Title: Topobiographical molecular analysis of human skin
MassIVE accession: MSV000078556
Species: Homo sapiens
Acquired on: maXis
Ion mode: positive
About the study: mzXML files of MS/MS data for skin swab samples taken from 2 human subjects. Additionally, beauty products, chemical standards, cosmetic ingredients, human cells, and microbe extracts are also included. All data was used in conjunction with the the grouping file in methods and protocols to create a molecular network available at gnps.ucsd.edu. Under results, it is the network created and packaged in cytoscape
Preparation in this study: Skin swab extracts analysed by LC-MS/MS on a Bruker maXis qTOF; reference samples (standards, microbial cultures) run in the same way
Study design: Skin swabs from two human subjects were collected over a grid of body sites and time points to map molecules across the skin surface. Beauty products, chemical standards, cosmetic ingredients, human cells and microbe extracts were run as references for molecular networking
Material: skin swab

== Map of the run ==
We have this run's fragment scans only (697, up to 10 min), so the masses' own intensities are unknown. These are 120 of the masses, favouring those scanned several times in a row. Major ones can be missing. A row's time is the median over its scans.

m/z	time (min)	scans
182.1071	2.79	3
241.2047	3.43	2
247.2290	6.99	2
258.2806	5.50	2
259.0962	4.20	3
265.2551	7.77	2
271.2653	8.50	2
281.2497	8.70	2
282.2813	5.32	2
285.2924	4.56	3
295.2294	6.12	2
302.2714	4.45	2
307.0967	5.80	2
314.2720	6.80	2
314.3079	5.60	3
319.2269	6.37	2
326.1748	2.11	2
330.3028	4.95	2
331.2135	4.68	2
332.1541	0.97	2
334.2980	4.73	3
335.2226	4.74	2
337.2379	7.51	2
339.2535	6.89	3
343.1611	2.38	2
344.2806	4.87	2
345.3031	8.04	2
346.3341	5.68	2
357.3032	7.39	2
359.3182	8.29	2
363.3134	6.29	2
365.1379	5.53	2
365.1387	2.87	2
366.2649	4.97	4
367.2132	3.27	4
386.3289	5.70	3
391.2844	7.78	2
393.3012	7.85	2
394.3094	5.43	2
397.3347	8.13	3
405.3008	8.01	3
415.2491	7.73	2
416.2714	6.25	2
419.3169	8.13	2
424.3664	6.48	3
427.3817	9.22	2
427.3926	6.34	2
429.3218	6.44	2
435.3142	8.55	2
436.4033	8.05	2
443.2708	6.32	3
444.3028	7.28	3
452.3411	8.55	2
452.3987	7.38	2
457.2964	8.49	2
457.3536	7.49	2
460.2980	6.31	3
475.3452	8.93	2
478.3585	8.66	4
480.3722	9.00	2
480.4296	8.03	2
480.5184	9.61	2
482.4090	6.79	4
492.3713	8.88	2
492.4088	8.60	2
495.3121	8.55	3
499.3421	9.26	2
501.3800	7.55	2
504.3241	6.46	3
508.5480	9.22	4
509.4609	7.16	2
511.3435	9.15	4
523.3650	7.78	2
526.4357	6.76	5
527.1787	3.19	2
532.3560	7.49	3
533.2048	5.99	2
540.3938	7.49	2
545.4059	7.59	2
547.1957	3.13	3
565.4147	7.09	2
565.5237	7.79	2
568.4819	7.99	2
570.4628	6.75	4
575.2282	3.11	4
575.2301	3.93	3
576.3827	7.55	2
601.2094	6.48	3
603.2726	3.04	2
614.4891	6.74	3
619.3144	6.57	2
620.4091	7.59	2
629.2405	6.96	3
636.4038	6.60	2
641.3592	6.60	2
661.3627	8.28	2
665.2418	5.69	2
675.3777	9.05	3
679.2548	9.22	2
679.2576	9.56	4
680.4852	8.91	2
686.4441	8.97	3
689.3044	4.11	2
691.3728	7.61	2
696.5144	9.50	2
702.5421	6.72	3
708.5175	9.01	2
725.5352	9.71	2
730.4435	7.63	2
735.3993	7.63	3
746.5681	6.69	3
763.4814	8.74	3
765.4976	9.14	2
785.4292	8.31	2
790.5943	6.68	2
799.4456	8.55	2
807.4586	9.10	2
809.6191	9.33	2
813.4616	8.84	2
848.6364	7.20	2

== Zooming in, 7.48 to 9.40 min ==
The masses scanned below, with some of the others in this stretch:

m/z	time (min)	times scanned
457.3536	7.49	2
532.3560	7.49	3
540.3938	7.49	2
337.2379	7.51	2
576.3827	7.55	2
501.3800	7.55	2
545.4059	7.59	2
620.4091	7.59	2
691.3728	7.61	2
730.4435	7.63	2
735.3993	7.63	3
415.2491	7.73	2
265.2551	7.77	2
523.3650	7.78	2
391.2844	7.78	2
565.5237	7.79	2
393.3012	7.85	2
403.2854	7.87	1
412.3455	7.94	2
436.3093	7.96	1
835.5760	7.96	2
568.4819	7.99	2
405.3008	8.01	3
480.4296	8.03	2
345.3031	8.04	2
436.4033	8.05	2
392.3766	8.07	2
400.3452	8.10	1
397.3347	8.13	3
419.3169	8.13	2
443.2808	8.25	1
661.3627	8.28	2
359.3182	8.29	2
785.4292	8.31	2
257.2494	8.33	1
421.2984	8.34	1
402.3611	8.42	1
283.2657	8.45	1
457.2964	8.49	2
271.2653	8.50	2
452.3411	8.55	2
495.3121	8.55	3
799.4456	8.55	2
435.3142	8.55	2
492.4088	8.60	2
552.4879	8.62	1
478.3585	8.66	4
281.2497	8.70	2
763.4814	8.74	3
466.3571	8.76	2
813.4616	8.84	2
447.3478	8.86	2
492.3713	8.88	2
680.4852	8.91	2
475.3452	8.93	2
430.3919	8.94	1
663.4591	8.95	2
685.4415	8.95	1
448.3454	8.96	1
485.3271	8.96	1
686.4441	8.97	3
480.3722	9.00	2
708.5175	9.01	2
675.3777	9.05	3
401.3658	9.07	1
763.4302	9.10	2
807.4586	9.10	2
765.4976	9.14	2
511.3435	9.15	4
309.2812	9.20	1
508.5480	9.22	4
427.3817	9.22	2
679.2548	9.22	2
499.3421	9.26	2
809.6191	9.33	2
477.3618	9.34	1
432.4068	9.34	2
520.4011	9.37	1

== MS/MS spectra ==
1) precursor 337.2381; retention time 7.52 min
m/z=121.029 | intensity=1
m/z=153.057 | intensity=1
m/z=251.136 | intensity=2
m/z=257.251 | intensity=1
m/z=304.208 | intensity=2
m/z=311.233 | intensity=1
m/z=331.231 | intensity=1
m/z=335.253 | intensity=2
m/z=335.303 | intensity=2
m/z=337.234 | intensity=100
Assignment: Composition C18H34NaO4+; not identified further. Another ion of the same compound would help confirm this.

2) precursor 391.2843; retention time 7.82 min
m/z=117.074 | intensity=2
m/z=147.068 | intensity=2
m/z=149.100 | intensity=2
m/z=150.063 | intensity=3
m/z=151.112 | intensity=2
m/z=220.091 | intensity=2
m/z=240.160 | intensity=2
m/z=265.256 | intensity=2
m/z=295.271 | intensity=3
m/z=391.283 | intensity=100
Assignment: Composition C22H40NaO4+; not identified further. Another ion of the same compound would help confirm this.

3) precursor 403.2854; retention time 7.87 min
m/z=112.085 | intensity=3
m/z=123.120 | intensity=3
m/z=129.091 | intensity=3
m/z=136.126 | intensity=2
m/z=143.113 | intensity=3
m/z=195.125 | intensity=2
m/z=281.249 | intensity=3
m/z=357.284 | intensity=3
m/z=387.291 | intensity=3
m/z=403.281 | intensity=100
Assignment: Best ion formula, uncertain: C23H40NaO4+. Another ion of the same compound would help confirm this.

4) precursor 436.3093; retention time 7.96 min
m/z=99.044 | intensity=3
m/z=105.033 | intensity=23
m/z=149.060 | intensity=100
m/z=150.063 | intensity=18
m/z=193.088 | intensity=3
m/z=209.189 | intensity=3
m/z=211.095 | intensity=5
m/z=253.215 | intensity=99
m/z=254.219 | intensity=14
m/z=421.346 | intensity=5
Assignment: Likely formula C25H38O5 ([M+NH4]+, ion C25H42NO5+). Confidence 0.89. Class: Benzene and substituted derivatives.
Possible structures for C25H38O5 [M+NH4]+ (probability): CCCCC=CCCCCCCCC(=O)OCCOCCOC(=O)c1ccccc1 (in silico): 12% | something else: 88%
Fragment ions: 105.033: C7H5O+ | 149.060: C9H9O2+ | 211.095: C11H15O4+ | 253.215: C16H29O2+

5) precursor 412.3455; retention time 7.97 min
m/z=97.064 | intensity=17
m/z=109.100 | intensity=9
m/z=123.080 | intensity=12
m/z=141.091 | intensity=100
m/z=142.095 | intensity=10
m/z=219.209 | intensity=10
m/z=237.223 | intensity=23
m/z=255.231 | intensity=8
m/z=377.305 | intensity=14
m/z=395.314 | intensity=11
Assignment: Best ion formula, uncertain: C24H46NO4+. This scan alone may not settle the call. Confidence 0.56.
Fragment ions: 97.064: C6H9O+ | 109.100: C8H13+ | 123.080: C8H11O+ | 141.091: C8H13O2+ | 219.209: C16H27+ | 237.223: C16H29O+ | 255.231: C16H31O2+ | 377.305: C24H41O3+ loss of H2O + NH3 | 395.314: C24H43O4+ loss of NH3

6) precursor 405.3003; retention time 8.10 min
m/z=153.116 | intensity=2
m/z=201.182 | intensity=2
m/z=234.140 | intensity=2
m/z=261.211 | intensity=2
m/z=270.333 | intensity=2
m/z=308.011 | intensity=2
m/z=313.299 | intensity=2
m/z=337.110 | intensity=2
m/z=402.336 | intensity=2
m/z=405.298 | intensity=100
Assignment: Best ion formula, uncertain: C23H42NaO4+. Another ion of the same compound would help confirm this.

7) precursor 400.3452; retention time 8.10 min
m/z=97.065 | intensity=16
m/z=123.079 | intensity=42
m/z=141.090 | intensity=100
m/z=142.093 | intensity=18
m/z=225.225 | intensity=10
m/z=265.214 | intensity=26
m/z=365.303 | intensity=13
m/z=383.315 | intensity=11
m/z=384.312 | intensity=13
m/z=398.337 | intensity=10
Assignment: Best ion formula, uncertain: C23H46NO4+. Confidence 0.58.
Fragment ions: 97.065: C6H9O+ | 123.079: C8H11O+ | 141.090: C8H13O2+ | 365.303: C23H41O3+ loss of H2O + NH3 | 383.315: C23H43O4+ loss of NH3 | 384.312: C22H42NO4+ loss of CH4

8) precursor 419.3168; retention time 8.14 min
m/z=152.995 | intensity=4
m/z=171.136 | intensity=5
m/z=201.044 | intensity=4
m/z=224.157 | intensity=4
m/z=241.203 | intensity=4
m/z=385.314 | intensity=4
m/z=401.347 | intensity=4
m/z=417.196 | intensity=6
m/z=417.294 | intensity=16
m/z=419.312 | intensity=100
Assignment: Best ion formula, uncertain: C24H44NaO4+. Another ion of the same compound would help confirm this.

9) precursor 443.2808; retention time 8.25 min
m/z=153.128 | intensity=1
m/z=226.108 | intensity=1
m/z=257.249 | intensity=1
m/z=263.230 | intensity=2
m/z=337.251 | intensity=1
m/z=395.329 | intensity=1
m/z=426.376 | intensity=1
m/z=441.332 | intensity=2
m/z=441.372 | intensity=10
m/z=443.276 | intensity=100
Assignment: Best ion formula, uncertain: C25H40NaO5+. Another ion of the same compound would help confirm this.

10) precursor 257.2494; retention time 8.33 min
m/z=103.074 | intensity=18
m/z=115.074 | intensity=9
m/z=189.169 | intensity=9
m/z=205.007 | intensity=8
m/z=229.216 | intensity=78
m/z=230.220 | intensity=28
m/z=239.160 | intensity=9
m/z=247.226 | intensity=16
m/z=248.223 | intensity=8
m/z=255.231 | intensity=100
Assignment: Best ion formula, uncertain: C16H33O2+. Confidence 0.69. Class: Fatty Acyls.
Fragment ions: 103.074: C5H11O2+ | 115.074: C6H11O2+ | 229.216: C14H29O2+ loss of C2H4

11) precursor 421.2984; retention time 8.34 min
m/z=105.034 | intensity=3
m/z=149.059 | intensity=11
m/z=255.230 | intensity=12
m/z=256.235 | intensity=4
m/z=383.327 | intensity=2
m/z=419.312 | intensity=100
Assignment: Best ion formula, uncertain: C25H41O5+. Another ion of the same compound would help confirm this. Some main peaks are unassigned, so the spectrum may be mixed.

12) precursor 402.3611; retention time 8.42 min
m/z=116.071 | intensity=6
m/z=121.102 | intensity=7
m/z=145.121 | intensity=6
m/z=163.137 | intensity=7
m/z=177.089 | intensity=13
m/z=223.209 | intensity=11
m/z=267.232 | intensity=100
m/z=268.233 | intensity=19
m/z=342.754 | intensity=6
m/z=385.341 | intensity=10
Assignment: Best ion formula, uncertain: C23H48NO4+. This scan alone may not settle the call. Some main peaks are unassigned, so the spectrum may be mixed.

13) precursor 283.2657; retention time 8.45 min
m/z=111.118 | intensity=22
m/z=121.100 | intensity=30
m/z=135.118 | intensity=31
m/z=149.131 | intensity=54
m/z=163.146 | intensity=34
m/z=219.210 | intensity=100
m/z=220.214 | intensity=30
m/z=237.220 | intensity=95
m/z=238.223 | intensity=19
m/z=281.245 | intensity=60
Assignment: Likely formula C18H34O2 ([M+H]+, ion C18H35O2+). Confidence 0.84. Class: Fatty Acyls.
Fragment ions: 111.118: C8H15+ | 121.100: C9H13+ | 149.131: C11H17+ | 219.210: C16H27+ | 237.220: C16H29O+ loss of C2H6O

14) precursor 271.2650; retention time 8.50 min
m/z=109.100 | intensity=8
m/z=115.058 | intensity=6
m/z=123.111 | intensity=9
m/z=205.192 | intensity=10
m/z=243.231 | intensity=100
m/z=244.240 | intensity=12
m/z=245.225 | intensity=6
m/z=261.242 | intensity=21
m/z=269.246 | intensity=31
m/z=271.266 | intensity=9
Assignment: Best ion formula, uncertain: C17H35O2+. Confidence 0.58. Class: Fatty Acyls.
Possible structures for C17H34O2 [M+H]+ (probability): Ethyl pentadecanoate, CCCCCCCCCCCCCCC(=O)OCC: 30% | something else: 70%
Fragment ions: 109.100: C8H13+ | 205.192: C15H25+ | 243.231: C15H31O2+ loss of C2H4

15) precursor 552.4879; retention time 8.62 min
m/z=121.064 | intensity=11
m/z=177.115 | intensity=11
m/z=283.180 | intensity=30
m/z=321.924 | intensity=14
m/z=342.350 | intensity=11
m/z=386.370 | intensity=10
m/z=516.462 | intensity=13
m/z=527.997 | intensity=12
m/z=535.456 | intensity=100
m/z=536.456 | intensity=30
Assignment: Likely formula C30H62O7 ([M+NH4]+, ion C30H66NO7+). Confidence 0.83. Class: Organooxygen compounds. This scan alone may not settle the call.
Possible structures for C30H62O7 [M+NH4]+ (probability): CCCCCCCCCCCCCCCCCCOCCOCCOCCOCCOCCOCCO: 39% | something else: 61%
Fragment ions: 121.064: C8H9O+ | 516.462: C30H62NO5+ loss of 2 H2O | 535.456: C30H63O7+ loss of NH3

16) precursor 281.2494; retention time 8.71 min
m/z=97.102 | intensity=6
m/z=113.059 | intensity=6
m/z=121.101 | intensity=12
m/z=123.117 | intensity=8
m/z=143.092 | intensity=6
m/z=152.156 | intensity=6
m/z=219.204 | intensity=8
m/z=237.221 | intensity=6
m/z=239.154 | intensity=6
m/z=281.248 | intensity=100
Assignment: Best ion formula, uncertain: C18H33O2+.

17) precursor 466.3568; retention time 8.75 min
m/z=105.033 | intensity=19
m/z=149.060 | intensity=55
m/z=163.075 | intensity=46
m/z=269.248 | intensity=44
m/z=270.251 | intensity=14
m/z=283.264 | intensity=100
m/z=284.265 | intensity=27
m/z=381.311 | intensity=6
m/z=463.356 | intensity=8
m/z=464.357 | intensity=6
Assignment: [M+NH4]+ of C27H44O5; a weak lead is 2-(2-hexadecanoyloxyethoxy)ethyl benzoate, CCCCCCCCCCCCCCCC(=O)OCCOCCOC(=O)c1ccccc1 or something close to it. Confidence 0.51. Class: Benzene and substituted derivatives.
Fragment ions: 105.033: C7H5O+ | 149.060: C9H9O2+ | 163.075: C10H11O2+ | 269.248: C17H33O2+ | 283.264: C18H35O2+

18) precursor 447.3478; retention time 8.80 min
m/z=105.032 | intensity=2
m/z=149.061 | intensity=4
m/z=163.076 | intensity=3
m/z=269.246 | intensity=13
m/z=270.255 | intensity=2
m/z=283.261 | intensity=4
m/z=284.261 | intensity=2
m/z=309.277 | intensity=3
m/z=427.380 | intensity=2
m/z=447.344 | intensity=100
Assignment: Best ion formula, uncertain: C26H48NaO4+. Another ion of the same compound would help confirm this. Confidence 0.60.
Fragment ions: 149.061: C9H9O2+ | 163.076: C10H11O2+ | 269.246: C17H33O2+ | 283.261: C18H35O2+ | 447.344: C26H48NaO4+ (precursor)

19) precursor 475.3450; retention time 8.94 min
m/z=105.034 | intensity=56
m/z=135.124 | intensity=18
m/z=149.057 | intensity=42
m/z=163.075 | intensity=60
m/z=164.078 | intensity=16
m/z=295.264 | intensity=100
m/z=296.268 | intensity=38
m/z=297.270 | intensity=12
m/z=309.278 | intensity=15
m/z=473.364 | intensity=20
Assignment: [M+H]+ of C29H46O5; a weak lead is 2-[2-[(Z)-octadec-9-enoyl]oxyethoxy]ethyl benzoate, CCCCCCCCC=CCCCCCCCC(=O)OCCOCCOC(=O)c1ccccc1 or something close to it. This scan alone may not settle the call. Confidence 0.58.
Fragment ions: 105.034: C7H5O+ | 149.057: C9H9O2+ | 163.075: C10H11O2+ | 295.264: C19H35O2+ | 309.278: C20H37O2+

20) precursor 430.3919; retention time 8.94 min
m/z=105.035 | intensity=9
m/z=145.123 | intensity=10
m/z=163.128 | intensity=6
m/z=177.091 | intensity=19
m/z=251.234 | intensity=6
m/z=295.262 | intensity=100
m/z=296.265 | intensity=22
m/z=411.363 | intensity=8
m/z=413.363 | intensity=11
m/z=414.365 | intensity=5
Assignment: Best ion formula, uncertain: C25H52NO4+. Some main peaks are unassigned, so the spectrum may be mixed.

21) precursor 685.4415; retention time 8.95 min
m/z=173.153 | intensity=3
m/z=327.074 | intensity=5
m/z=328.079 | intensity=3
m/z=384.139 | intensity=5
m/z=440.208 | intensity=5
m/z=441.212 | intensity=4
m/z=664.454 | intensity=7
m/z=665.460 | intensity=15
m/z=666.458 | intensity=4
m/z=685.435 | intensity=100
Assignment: Best ion formula, uncertain: C42H63NaO4P+. Another ion of the same compound would help confirm this.

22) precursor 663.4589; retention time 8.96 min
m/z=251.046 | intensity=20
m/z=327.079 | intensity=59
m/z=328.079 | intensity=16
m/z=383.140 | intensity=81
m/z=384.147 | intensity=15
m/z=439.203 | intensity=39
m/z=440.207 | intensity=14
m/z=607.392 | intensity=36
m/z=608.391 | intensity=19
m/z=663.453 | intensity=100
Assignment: Likely Tris(2,4-di-tert-butylphenyl)phosphate, CC(C)(C)c1ccc(OP(=O)(Oc2ccc(C(C)(C)C)cc2C(C)(C)C)Oc2ccc(C(C)(C)C)cc2C(C)(C)C)c(C(C)(C)C)c1 (C42H63O4P, [M+H]+). Confidence 0.80. Class: Organic phosphoric acids and derivatives.
Possible structures for C42H63O4P [M+H]+ (probability): Tris(2,4-di-tert-butylphenyl)phosphate, CC(C)(C)c1ccc(OP(=O)(Oc2ccc(C(C)(C)C)cc2C(C)(C)C)Oc2ccc(C(C)(C)C)cc2C(C)(C)C)c(C(C)(C)C)c1: 80% | something else: 20%
Fragment ions: 383.140: C22H24O4P+ | 439.203: C26H32O4P+ | 607.392: C38H56O4P+ loss of C4H8 | 663.453: C42H64O4P+ (precursor)

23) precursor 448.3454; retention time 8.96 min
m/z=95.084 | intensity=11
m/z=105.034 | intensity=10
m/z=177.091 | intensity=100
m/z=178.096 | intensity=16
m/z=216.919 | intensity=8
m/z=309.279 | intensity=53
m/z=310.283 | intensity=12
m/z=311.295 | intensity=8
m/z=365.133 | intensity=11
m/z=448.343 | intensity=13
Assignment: Likely formula C27H42O4 ([M+NH4]+, ion C27H46NO4+). This scan alone may not settle the call. Confidence 0.74.
Fragment ions: 95.084: C7H11+ | 105.034: C7H5O+ | 177.091: C11H13O2+ | 309.279: C20H37O2+ | 311.295: C20H39O2+ | 448.343: C27H46NO4+ (precursor)

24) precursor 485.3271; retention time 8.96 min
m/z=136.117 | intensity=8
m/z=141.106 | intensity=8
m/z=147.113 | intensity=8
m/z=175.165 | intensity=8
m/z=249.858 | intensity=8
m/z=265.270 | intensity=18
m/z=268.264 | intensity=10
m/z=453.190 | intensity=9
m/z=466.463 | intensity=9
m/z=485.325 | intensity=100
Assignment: Best ion formula, uncertain: C28H46NaO5+. Another ion of the same compound would help confirm this.

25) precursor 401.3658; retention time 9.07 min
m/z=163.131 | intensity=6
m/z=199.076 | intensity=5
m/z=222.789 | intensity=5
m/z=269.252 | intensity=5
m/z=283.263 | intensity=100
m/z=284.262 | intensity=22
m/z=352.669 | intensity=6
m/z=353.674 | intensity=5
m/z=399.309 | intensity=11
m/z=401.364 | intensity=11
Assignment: Best ion formula, uncertain: C24H49O4+. This scan alone may not settle the call. Confidence 0.84.
Fragment ions: 163.131: C8H19O3+ | 283.263: C18H35O2+ | 401.364: C24H49O4+ (precursor)

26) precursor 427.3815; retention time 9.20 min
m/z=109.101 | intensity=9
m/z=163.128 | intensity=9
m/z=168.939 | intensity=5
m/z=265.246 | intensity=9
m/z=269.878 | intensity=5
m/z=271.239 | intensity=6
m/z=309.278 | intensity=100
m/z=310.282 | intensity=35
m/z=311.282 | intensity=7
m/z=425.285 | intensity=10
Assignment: Likely formula C26H50O4 ([M+H]+, ion C26H51O4+). Confidence 0.90. Class: Fatty Acyls. This scan alone may not settle the call.
Possible structures for C26H50O4 [M+H]+ (probability): 2-(2-butoxyethoxy)ethyl (Z)-octadec-9-enoate, CCCCCCCCC=CCCCCCCCC(=O)OCCOCCOCCCC: 44% | something else: 56%
Fragment ions: 109.101: C8H13+ | 309.278: C20H37O2+

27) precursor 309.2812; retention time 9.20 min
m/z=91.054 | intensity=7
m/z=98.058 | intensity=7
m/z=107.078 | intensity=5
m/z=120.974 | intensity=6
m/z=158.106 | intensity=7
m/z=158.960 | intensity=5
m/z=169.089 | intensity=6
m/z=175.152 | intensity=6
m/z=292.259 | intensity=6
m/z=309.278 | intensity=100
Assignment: Best ion formula, uncertain: C20H37O2+. This scan alone may not settle the call.

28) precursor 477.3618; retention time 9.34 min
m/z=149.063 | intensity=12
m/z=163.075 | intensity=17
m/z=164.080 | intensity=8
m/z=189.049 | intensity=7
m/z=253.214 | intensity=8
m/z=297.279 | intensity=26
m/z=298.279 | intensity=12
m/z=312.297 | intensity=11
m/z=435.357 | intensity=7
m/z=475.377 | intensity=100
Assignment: Best ion formula, uncertain: C29H49O5+. This scan alone may not settle the call.

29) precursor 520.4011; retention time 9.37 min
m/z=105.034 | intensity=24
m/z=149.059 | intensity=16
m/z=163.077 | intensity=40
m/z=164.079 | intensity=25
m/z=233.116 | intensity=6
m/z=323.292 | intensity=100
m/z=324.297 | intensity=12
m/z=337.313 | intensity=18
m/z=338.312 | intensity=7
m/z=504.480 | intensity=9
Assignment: Likely formula C31H50O5 ([M+NH4]+, ion C31H54NO5+). Confidence 0.70.
Fragment ions: 105.034: C7H5O+ | 149.059: C9H9O2+ | 233.116: C14H17O3+ | 323.292: C21H39O2+

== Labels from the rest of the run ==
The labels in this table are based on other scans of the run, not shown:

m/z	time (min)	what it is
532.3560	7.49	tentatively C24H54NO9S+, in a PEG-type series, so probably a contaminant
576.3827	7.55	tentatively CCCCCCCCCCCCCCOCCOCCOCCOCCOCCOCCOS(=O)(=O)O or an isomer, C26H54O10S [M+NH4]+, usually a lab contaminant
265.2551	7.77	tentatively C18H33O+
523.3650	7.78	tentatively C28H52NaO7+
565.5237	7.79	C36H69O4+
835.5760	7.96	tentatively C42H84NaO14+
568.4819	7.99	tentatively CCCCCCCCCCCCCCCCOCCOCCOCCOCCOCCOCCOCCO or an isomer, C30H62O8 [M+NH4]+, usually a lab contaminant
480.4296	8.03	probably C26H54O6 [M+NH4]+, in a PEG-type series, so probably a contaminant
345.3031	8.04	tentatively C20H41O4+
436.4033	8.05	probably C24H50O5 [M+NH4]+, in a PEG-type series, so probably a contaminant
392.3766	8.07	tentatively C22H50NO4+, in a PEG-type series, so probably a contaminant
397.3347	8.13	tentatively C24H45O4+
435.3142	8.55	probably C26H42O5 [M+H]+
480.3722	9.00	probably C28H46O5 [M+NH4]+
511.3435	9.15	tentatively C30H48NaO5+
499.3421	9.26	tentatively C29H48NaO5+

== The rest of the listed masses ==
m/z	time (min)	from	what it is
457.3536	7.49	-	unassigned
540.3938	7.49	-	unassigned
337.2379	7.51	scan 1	probably C18H34NaO4+
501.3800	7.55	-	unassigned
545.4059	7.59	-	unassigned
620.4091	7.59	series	likely a PEG-type polymer or detergent, in a series with steps of C2H4O
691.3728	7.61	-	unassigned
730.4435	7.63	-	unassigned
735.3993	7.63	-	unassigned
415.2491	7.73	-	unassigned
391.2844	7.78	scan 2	probably C22H40NaO4+
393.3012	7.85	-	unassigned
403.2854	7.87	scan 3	tentatively C23H40NaO4+
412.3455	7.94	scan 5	tentatively C24H46NO4+
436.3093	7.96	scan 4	probably C25H38O5 [M+NH4]+
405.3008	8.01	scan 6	tentatively C23H42NaO4+
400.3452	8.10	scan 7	tentatively C23H46NO4+
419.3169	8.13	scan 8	tentatively C24H44NaO4+
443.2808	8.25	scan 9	tentatively C25H40NaO5+
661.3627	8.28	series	likely a PEG-type polymer or detergent, in a series with steps of C2H4O
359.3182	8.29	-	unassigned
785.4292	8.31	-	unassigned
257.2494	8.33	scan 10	tentatively C16H33O2+
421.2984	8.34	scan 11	tentatively C25H41O5+ (the spectrum may be mixed)
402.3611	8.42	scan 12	tentatively C23H48NO4+ (the spectrum may be mixed)
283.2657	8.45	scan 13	probably C18H34O2 [M+H]+
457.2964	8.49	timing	probably [M+Na]+ of the molecule that gives 435.3142 (C26H42O5)
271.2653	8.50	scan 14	tentatively C17H35O2+
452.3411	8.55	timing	probably [M+NH4]+ of the molecule that gives 435.3142 (C26H42O5)
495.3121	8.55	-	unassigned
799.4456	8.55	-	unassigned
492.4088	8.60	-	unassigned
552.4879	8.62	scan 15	probably C30H62O7 [M+NH4]+
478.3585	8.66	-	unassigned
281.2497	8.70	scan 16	tentatively C18H33O2+
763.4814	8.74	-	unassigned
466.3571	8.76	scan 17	tentatively 2-(2-hexadecanoyloxyethoxy)ethyl benzoate or an isomer, C27H44O5 [M+NH4]+, usually a lab contaminant
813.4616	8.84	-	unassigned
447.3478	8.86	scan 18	tentatively C26H48NaO4+
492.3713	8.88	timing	probably [M+NH4]+ of the molecule that gives 475.3452 (C29H46O5), usually a lab contaminant
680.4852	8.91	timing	probably [M+NH4]+ of the molecule that gives 663.4591 (likely Tris(2,4-di-tert-butylphenyl)phosphate), usually a lab contaminant
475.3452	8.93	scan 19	tentatively 2-[2-[(Z)-octadec-9-enoyl]oxyethoxy]ethyl benzoate or an isomer, C29H46O5 [M+H]+, usually a lab contaminant
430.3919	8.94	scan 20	tentatively C25H52NO4+ (the spectrum may be mixed)
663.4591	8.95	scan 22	likely Tris(2,4-di-tert-butylphenyl)phosphate, C42H63O4P [M+H]+, usually a lab contaminant
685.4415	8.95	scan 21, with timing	probably [M+Na]+ of the molecule that gives 663.4591 (likely Tris(2,4-di-tert-butylphenyl)phosphate), usually a lab contaminant
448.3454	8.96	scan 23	probably C27H42O4 [M+NH4]+
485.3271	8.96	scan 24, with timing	probably [M+Na]+ of the molecule that gives 480.3722 (C28H46O5)
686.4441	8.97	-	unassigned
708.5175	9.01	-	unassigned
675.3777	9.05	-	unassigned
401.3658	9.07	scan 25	tentatively C24H49O4+
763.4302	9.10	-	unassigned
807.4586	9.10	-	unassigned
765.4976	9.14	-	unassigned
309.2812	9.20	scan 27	tentatively C20H37O2+
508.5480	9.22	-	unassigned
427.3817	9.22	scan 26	probably C26H50O4 [M+H]+
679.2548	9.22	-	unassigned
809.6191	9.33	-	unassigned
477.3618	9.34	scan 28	tentatively C29H49O5+
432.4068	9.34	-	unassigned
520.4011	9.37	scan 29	probably C31H50O5 [M+NH4]+

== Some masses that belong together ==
- At 8.55 min, 3 masses probably come from one molecule, C26H42O5: 435.3142 [M+H]+, 457.2964 [M+Na]+ and 452.3411 [M+NH4]+.
- At 8.93 min, 2 masses probably come from one molecule, tentatively 2-[2-[(Z)-octadec-9-enoyl]oxyethoxy]ethyl benzoate or an isomer (C29H46O5), usually a lab contaminant: 475.3452 [M+H]+ and 492.3713 [M+NH4]+.
- At 8.95 min, 3 masses probably come from one molecule, likely Tris(2,4-di-tert-butylphenyl)phosphate (C42H63O4P), usually a lab contaminant: 663.4591 [M+H]+, 685.4415 [M+Na]+ and 680.4852 [M+NH4]+.
- At 9.00 min, 2 masses probably come from one molecule, C28H46O5: 480.3722 [M+NH4]+ and 485.3271 [M+Na]+.